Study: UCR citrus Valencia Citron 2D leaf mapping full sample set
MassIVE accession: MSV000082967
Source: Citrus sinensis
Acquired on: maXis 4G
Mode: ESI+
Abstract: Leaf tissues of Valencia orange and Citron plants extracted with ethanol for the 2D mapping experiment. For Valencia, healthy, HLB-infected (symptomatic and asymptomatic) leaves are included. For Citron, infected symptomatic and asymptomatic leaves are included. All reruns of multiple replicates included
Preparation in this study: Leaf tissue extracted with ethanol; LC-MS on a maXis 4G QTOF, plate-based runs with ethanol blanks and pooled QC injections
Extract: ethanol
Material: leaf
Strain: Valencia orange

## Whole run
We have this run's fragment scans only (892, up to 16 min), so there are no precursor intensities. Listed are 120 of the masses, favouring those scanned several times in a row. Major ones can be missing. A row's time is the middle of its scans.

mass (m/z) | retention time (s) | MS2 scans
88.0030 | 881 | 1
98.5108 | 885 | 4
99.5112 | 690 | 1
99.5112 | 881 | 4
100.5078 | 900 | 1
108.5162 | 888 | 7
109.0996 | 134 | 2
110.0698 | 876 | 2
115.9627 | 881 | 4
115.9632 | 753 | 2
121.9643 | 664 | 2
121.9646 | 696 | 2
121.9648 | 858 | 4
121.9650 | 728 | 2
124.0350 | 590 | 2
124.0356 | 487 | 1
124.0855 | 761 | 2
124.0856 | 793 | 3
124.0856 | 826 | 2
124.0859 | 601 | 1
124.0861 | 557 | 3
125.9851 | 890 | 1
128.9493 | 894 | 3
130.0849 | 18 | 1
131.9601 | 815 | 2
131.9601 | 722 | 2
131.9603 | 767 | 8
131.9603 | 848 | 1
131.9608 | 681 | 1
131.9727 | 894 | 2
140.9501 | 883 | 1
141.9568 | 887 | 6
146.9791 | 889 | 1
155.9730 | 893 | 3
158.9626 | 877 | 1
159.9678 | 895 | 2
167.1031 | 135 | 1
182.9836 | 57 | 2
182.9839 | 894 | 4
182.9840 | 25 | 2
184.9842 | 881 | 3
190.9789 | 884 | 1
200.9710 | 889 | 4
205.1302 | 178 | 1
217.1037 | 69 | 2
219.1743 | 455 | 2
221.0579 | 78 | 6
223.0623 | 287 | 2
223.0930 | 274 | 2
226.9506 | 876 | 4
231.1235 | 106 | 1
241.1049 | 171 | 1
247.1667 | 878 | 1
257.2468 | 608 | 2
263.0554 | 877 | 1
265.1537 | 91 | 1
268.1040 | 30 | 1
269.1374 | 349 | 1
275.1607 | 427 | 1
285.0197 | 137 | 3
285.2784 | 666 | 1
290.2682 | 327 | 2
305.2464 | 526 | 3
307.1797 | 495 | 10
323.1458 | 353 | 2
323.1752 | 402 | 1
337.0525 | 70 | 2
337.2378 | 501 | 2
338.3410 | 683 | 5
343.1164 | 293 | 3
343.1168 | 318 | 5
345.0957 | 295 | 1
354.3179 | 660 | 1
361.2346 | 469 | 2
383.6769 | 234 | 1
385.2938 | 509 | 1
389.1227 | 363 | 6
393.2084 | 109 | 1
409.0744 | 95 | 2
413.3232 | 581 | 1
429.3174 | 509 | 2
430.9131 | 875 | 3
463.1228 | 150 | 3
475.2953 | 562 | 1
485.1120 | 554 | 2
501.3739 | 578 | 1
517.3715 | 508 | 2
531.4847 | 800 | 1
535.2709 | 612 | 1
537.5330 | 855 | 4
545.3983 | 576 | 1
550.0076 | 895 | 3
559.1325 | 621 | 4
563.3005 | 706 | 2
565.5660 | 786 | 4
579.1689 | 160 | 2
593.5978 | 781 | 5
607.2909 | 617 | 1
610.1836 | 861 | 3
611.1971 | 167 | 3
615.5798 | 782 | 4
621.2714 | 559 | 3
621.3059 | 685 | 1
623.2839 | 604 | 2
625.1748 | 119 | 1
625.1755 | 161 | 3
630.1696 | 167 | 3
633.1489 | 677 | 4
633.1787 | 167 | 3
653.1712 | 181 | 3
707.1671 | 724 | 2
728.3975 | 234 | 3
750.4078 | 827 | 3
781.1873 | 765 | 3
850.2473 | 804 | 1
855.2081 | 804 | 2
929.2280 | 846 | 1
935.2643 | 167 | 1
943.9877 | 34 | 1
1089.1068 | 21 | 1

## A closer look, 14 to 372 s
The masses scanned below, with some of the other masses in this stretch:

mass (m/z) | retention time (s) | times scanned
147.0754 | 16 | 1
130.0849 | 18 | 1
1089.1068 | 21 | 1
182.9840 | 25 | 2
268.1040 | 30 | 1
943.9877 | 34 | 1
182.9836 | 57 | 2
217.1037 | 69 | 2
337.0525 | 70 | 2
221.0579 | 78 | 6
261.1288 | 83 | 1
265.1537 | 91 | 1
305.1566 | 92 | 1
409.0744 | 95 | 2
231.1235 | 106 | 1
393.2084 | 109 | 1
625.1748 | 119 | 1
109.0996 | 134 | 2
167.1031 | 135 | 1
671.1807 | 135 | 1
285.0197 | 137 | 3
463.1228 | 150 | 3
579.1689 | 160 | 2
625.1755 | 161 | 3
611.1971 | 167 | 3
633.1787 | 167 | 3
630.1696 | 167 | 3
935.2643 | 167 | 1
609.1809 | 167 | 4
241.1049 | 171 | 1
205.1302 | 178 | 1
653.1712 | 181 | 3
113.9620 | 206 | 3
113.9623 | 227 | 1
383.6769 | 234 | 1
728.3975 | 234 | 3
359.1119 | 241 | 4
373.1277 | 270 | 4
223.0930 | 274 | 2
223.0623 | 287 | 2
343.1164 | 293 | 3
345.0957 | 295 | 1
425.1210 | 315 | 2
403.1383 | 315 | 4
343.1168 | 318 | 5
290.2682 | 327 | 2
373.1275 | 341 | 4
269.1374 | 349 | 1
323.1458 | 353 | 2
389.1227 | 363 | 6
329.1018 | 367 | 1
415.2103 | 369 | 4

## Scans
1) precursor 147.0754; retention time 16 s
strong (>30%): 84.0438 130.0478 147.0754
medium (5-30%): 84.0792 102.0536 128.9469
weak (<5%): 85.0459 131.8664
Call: Neutral losses: NH3 to 130.0478, CH3NO to 102.0536. No confident formula. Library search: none.

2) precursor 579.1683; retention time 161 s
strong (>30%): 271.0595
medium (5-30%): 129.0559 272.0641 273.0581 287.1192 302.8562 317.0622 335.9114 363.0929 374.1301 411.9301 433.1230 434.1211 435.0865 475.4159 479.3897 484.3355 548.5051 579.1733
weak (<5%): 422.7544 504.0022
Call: Tentatively Rhoifolin, CC1OC(OC2C(Oc3cc(O)c4c(=O)cc(-c5ccc(O)cc5)oc4c3)OC(CO)C(O)C2O)C(O)C(O)C1O or a related isomer (C27H30O14, [M+H]+). Class: Flavonoids.
Annotated peaks: 271.0595 C15H11O5+; 273.0581 C11H13O8+; 317.0622 C16H13O7+; 363.0929 C14H19O11+; 579.1733 C27H31O14+ (precursor)
Possible structures for C27H30O14 [M+H]+ (probability): Rhoifolin, CC1OC(OC2C(Oc3cc(O)c4c(=O)cc(-c5ccc(O)cc5)oc4c3)OC(CO)C(O)C2O)C(O)C(O)C1O 13%; CC1OC(OC2C(CO)OC(Oc3cc(O)c4c(=O)cc(-c5ccc(O)cc5)oc4c3)C(O)C2O)C(O)C(O)C1O 3%; none of these 84%

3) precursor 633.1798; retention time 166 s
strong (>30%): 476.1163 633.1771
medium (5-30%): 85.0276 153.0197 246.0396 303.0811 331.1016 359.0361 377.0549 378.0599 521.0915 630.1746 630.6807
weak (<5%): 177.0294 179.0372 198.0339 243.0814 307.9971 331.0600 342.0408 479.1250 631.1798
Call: Tentative composition C28H34NaO15+.
Annotated peaks: 85.0276 C4H5O2+; 177.0294 C11H6NaO+; 633.1771 C28H34NaO15+ (precursor)
Possible structures for C28H34O15 [M+Na]+ (probability): Hesperidin, COc1ccc(C2CC(=O)c3c(O)cc(OC4OC(COC5OC(C)C(O)C(O)C5O)C(O)C(O)C4O)cc3O2)cc1O 10%; none of these 90%

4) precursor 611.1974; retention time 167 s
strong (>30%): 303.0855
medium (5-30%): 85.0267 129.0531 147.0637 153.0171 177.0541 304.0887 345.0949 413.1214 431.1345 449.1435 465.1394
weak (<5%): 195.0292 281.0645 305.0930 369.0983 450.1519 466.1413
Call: Neutral formula C28H34O15 ([M+H]+); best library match Hesperidin, SMILES COc1ccc(C2CC(=O)c3c(O)cc(OC4OC(COC5OC(C)C(O)C(O)C5O)C(O)C(O)C4O)cc3O2)cc1O. No standard was run, so an isomer is possible. Belongs to Phenylpropanoids and polyketides / Flavonoids.
Annotated peaks: 129.0531 C6H9O3+; 147.0637 C6H11O4+; 153.0171 C7H5O4+; 177.0541 C10H9O3+; 195.0292 C9H7O5+; 303.0855 C16H15O6+; 345.0949 C18H17O7+; 369.0983 C20H17O7+; 413.1214 C22H21O8+ (C6H14O7 lost); 431.1345 C22H23O9+ (C6H12O6 lost); 449.1435 C22H25O10+ (C6H10O5 lost); 465.1394 C22H25O11+ (C6H10O4 lost)

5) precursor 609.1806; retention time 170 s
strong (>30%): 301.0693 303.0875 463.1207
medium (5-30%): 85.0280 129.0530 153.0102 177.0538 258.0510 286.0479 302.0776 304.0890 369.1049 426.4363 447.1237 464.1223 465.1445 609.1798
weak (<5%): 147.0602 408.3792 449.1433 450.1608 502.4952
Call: Tentatively Diosmin, COc1ccc(-c2cc(=O)c3c(O)cc(OC4OC(COC5OC(C)C(O)C(O)C5O)C(O)C(O)C4O)cc3o2)cc1O or a related isomer (C28H32O15, [M+H]+). Class: Flavonoids.
Annotated peaks: 85.0280 C4H5O2+; 129.0530 C6H9O3+; 177.0538 C10H9O3+; 301.0693 C16H13O6+; 303.0875 C16H15O6+; 447.1237 C22H23O10+ (C6H10O5 lost); 463.1207 C22H23O11+ (C6H10O4 lost); 609.1798 C28H33O15+ (precursor)

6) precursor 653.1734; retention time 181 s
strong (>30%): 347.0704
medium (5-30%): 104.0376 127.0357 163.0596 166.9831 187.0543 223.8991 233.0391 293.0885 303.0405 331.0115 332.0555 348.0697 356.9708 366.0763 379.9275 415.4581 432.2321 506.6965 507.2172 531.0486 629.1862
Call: Tentative composition C29H33O17+.
Annotated peaks: 163.0596 C6H11O5+; 331.0115 C8H11O14+

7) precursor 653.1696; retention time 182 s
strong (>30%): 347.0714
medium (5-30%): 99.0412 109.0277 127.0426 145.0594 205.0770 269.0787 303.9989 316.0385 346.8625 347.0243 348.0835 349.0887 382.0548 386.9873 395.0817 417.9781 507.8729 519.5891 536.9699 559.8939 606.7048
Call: Tentative composition C29H33O17+.
Annotated peaks: 109.0277 C6H5O2+; 269.0787 C16H13O4+; 347.0243 C12H11O12+; 349.0887 C17H17O8+; 395.0817 C14H19O13+

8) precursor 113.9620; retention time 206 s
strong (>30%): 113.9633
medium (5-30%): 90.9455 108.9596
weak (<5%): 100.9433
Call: Reads as iron adduct ion (FeC2H4NO+).

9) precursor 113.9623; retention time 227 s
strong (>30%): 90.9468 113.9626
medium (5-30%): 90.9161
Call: Reads as inorganic or metal-containing ion. A better scan would help confirm this.

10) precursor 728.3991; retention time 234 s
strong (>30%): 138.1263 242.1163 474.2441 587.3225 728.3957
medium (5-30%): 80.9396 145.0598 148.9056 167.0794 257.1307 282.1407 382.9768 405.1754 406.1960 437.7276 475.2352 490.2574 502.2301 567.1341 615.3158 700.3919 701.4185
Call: Tentative composition C36H54N7O9+.
Annotated peaks: 138.1263 C9H16N+; 145.0598 C5H9N2O3+; 242.1163 C15H16NO2+; 257.1307 C20H17+; 282.1407 C8H20N5O6+; 405.1754 C19H25N4O6+; 502.2301 C24H32N5O7+; 728.3957 C36H54N7O9+ (precursor)
Possible structures for C36H53N7O9 [M+H]+ (probability): CC(C)CC1NC(=O)C(Cc2ccc(O)cc2)NC(=O)CNC(=O)C(CO)NC(=O)C2CCCN2C(=O)C2CCCN2C(=O)C(CC(C)C)NC1=O 19%; Citrusin III, CC(C)CC1NC(=O)C2CCCN2C(=O)C(CO)NC(=O)CNC(=O)C(Cc2ccc(O)cc2)NC(=O)C2CCCN2C(=O)C(CC(C)C)NC1=O 8%; none of these 73%

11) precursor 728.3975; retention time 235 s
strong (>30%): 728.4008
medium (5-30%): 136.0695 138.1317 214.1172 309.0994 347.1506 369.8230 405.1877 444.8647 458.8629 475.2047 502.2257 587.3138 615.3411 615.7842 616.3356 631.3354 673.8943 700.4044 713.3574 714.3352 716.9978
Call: Tentative composition C36H54N7O9+. A better scan would help confirm this.
Annotated peaks: 214.1172 C9H16N3O3+; 475.2047 C24H31N2O8+; 631.3354 C32H47N4O9+ (C4H7N3 lost); 700.4044 C35H54N7O8+ (CO lost); 728.4008 C36H54N7O9+ (precursor)
Possible structures for C36H53N7O9 [M+H]+ (probability): CC(C)CC1NC(=O)C(Cc2ccc(O)cc2)NC(=O)CNC(=O)C(CO)NC(=O)C2CCCN2C(=O)C2CCCN2C(=O)C(CC(C)C)NC1=O 17%; Citrusin III, CC(C)CC1NC(=O)C2CCCN2C(=O)C(CO)NC(=O)CNC(=O)C(Cc2ccc(O)cc2)NC(=O)C2CCCN2C(=O)C(CC(C)C)NC1=O 7%; none of these 76%

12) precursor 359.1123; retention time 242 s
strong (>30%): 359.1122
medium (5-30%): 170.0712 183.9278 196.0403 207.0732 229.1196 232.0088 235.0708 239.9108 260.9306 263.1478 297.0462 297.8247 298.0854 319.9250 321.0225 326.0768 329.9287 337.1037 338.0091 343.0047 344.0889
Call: Tentative composition C19H19O7+.

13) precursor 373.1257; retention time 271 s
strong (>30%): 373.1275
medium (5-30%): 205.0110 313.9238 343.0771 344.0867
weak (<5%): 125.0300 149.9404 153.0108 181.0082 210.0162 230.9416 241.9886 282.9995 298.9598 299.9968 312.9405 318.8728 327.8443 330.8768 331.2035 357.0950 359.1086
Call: Ion formula C20H21O7+; adduct and structure open. A better scan would help confirm this.

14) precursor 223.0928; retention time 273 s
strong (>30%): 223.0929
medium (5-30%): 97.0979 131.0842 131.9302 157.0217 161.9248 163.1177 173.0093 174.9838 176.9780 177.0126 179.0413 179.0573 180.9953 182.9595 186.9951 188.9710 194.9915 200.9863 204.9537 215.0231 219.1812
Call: Tentative composition C10H16NaO4+. Another ion of the same compound would help confirm this.

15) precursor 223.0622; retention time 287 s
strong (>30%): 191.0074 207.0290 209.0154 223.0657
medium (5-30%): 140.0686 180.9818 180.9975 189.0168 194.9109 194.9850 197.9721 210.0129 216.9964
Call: Reads as siloxane background ion. A better scan would help confirm this.

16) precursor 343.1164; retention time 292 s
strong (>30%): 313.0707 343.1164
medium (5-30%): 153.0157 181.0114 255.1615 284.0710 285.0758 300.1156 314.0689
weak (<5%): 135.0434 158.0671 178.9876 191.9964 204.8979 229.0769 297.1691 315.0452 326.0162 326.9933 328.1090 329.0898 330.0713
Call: Tentatively 6-Demethoxytangeretin, COc1ccc(-c2cc(=O)c3c(OC)cc(OC)c(OC)c3o2)cc1 or a related isomer (C19H18O6, [M+H]+).
Annotated peaks: 135.0434 C8H7O2+; 181.0114 C8H5O5+ (C11H14O lost); 285.0758 C16H13O5+ (C3H6O lost); 313.0707 C17H13O6+ (C2H6 lost); 343.1164 C19H19O6+ (precursor)
Possible structures for C19H18O6 [M+H]+ (probability): 6-Demethoxytangeretin, COc1ccc(-c2cc(=O)c3c(OC)cc(OC)c(OC)c3o2)cc1 45%; Scutellarein tetramethyl ether, COc1ccc(-c2cc(=O)c3c(OC)c(OC)c(OC)cc3o2)cc1 4%; none of these 51%

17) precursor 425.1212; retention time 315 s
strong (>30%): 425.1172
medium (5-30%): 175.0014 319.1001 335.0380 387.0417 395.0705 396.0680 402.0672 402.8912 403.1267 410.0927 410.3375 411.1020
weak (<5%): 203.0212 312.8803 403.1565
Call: Likely formula C21H22O8 ([M+Na]+, ion C21H22NaO8+).

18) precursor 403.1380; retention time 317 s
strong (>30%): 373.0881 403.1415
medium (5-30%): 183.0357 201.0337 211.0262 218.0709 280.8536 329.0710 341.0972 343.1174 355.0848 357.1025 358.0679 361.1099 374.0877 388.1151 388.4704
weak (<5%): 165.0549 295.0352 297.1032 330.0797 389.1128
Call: Elutes with scan 17, and the two masses fit one molecule, C21H22O8, as [M+Na]+ there and [M+H]+ here. From this scan alone: Neutral losses: C2H4O2 to 343.1174. No confident formula. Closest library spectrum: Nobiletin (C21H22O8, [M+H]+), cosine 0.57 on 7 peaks; too weak to name it.

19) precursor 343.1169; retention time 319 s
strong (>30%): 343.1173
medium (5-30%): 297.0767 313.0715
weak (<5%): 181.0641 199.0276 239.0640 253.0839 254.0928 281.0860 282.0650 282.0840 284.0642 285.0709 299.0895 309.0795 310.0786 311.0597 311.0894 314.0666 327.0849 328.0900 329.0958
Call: Likely formula C19H18O6 ([M+H]+, ion C19H19O6+). A better scan would help confirm this.
Annotated peaks: 181.0641 C13H9O+ (C6H10O5 lost); 253.0839 C16H13O3+ (C3H6O3 lost); 297.0767 C17H13O5+ (C2H6O lost); 299.0895 C17H15O5+ (C2H4O lost); 311.0894 C18H15O5+ (CH4O lost); 313.0715 C17H13O6+ (C2H6 lost); 327.0849 C18H15O6+ (CH4 lost); 343.1173 C19H19O6+ (precursor)

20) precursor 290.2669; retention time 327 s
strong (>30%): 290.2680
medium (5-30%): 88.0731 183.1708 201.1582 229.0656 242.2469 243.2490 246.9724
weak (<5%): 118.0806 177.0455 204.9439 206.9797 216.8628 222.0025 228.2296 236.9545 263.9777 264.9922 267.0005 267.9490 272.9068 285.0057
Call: Tentative composition C16H36NO3+. A better scan would help confirm this.

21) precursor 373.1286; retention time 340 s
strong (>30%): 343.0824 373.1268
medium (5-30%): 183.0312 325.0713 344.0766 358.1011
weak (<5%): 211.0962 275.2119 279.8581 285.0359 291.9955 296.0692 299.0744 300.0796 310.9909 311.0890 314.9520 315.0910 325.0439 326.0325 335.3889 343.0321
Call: Likely formula C20H20O7 ([M+H]+, ion C20H21O7+). Class: Flavonoids.
Annotated peaks: 211.0962 C11H15O4+ (C9H6O3 lost); 311.0890 C18H15O5+ (C2H6O2 lost); 325.0713 C18H13O6+; 343.0824 C18H15O7+ (C2H6 lost); 373.1268 C20H21O7+ (precursor)
Possible structures for C20H20O7 [M+H]+ (probability): Tangeritin, COc1ccc(-c2cc(=O)c3c(OC)c(OC)c(OC)c(OC)c3o2)cc1 7%; Auranetin, COc1ccc(-c2oc3c(OC)c(OC)c(OC)cc3c(=O)c2OC)cc1 3%; none of these 90%

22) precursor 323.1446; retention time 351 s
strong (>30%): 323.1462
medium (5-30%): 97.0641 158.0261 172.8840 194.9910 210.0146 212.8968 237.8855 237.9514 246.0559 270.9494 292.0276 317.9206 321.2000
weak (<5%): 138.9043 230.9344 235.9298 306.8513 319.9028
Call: Ion formula C15H24NaO6+; adduct and structure open. Another ion of the same compound would help confirm this.

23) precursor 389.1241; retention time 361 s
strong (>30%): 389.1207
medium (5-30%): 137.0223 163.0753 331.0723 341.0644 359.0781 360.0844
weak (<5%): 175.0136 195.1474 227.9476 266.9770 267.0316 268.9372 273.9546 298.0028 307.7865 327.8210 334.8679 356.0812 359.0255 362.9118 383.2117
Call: Tentative composition C20H21O8+.

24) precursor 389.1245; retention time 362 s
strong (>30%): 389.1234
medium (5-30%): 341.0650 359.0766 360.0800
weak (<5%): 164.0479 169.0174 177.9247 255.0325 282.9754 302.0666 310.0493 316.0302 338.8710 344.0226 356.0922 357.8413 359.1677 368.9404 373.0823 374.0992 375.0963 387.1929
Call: Likely formula C20H20O8 ([M+H]+, ion C20H21O8+). Class: Flavonoids.
Annotated peaks: 341.0650 C18H13O7+; 359.0766 C18H15O8+ (C2H6 lost); 389.1234 C20H21O8+ (precursor)
Possible structures for C20H20O8 [M+H]+ (probability): 5-Demethylnobiletin, COc1ccc(-c2cc(=O)c3c(O)c(OC)c(OC)c(OC)c3o2)cc1OC 9%; UNII-8YB4C23QVN, COc1ccc(-c2cc(=O)c3c(OC)c(OC)c(O)c(OC)c3o2)cc1OC 4%; none of these 87%

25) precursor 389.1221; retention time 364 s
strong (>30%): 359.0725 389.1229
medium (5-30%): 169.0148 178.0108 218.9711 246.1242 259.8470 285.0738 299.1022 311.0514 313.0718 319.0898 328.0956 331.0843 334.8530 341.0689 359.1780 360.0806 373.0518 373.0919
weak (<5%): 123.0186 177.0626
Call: Likely formula C20H20O8 ([M+H]+, ion C20H21O8+). Class: Flavonoids.
Annotated peaks: 285.0738 C16H13O5+ (C4H8O3 lost); 313.0718 C17H13O6+ (C3H8O2 lost); 359.0725 C18H15O8+ (C2H6 lost); 373.0919 C19H17O8+ (CH4 lost); 389.1229 C20H21O8+ (precursor)
Possible structures for C20H20O8 [M+H]+ (probability): 5-Demethylnobiletin, COc1ccc(-c2cc(=O)c3c(O)c(OC)c(OC)c(OC)c3o2)cc1OC 10%; UNII-8YB4C23QVN, COc1ccc(-c2cc(=O)c3c(OC)c(OC)c(O)c(OC)c3o2)cc1OC 3%; 5-Hydroxyauranetin, COc1ccc(-c2oc3c(OC)c(OC)c(OC)c(O)c3c(=O)c2OC)cc1 3%; none of these 84%

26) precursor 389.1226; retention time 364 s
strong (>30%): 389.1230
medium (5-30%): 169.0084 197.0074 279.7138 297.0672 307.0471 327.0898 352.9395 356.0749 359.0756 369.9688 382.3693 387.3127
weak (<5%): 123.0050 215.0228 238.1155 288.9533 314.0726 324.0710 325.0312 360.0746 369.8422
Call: Ion formula C20H21O8+; adduct and structure open. A better scan would help confirm this.

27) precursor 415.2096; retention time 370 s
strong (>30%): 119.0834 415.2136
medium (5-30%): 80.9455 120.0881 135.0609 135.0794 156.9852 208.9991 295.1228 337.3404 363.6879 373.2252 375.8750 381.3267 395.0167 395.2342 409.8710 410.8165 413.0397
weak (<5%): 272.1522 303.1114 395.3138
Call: Ion formula C24H31O6+; adduct and structure open. A better scan would help confirm this. Much of the strong signal is not assigned to this ion.

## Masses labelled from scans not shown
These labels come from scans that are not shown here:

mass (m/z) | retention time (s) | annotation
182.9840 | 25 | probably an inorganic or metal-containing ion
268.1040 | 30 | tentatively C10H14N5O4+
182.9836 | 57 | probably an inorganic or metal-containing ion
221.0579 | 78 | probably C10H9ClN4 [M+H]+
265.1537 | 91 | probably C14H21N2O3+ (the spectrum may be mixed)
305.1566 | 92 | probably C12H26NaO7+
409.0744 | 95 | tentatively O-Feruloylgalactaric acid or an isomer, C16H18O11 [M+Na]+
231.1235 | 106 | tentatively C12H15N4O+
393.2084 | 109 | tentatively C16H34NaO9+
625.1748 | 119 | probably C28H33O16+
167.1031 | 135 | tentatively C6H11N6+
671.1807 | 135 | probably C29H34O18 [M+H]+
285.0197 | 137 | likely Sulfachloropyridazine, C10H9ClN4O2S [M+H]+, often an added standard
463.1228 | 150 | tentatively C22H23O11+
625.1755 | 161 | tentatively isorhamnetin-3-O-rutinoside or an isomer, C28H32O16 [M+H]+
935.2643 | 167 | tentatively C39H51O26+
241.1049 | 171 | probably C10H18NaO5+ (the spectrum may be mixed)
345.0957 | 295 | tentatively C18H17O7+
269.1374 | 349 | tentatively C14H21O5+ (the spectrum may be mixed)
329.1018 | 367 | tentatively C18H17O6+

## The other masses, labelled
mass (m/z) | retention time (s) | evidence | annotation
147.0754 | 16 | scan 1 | no label
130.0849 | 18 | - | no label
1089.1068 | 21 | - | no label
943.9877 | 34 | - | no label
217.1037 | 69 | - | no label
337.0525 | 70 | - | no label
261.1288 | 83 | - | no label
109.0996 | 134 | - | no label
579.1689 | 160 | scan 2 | tentatively Rhoifolin or an isomer, C27H30O14 [M+H]+
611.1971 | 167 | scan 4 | putatively Hesperidin or an isomer, C28H34O15 [M+H]+
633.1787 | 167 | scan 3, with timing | probably [M+Na]+ of the molecule that gives 611.1971 (putatively Hesperidin or an isomer)
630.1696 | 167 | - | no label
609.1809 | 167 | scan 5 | tentatively Diosmin or an isomer, C28H32O15 [M+H]+
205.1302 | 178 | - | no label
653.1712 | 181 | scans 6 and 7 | tentatively C29H33O17+
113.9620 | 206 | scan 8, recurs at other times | probably an iron adduct ion (perhaps background, or a peak's tail)
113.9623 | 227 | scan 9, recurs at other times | probably an inorganic or metal-containing ion (perhaps background, or a peak's tail)
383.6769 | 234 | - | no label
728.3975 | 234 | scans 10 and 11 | tentatively C36H54N7O9+
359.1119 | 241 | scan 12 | tentatively C19H19O7+
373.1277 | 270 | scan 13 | probably C20H21O7+
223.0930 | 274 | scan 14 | tentatively C10H16NaO4+
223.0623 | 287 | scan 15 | probably a siloxane background ion
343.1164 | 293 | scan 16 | tentatively 6-Demethoxytangeretin or an isomer, C19H18O6 [M+H]+
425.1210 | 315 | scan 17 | probably C21H22O8 [M+Na]+
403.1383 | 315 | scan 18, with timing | probably [M+H]+ of the molecule that gives 425.1210 (C21H22O8)
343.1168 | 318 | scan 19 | probably C19H18O6 [M+H]+
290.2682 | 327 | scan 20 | tentatively C16H36NO3+
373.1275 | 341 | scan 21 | probably C20H20O7 [M+H]+
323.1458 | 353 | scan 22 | probably C15H24NaO6+
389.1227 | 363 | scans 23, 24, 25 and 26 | probably C20H20O8 [M+H]+
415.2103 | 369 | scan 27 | probably C24H31O6+ (the spectrum may be mixed)

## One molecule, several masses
- At 167 s, 2 masses probably come from one molecule, putatively Hesperidin or an isomer (C28H34O15): 611.1971 [M+H]+ and 633.1787 [M+Na]+.
- At 315 s, 2 masses probably come from one molecule, C21H22O8: 425.1210 [M+Na]+ and 403.1383 [M+H]+.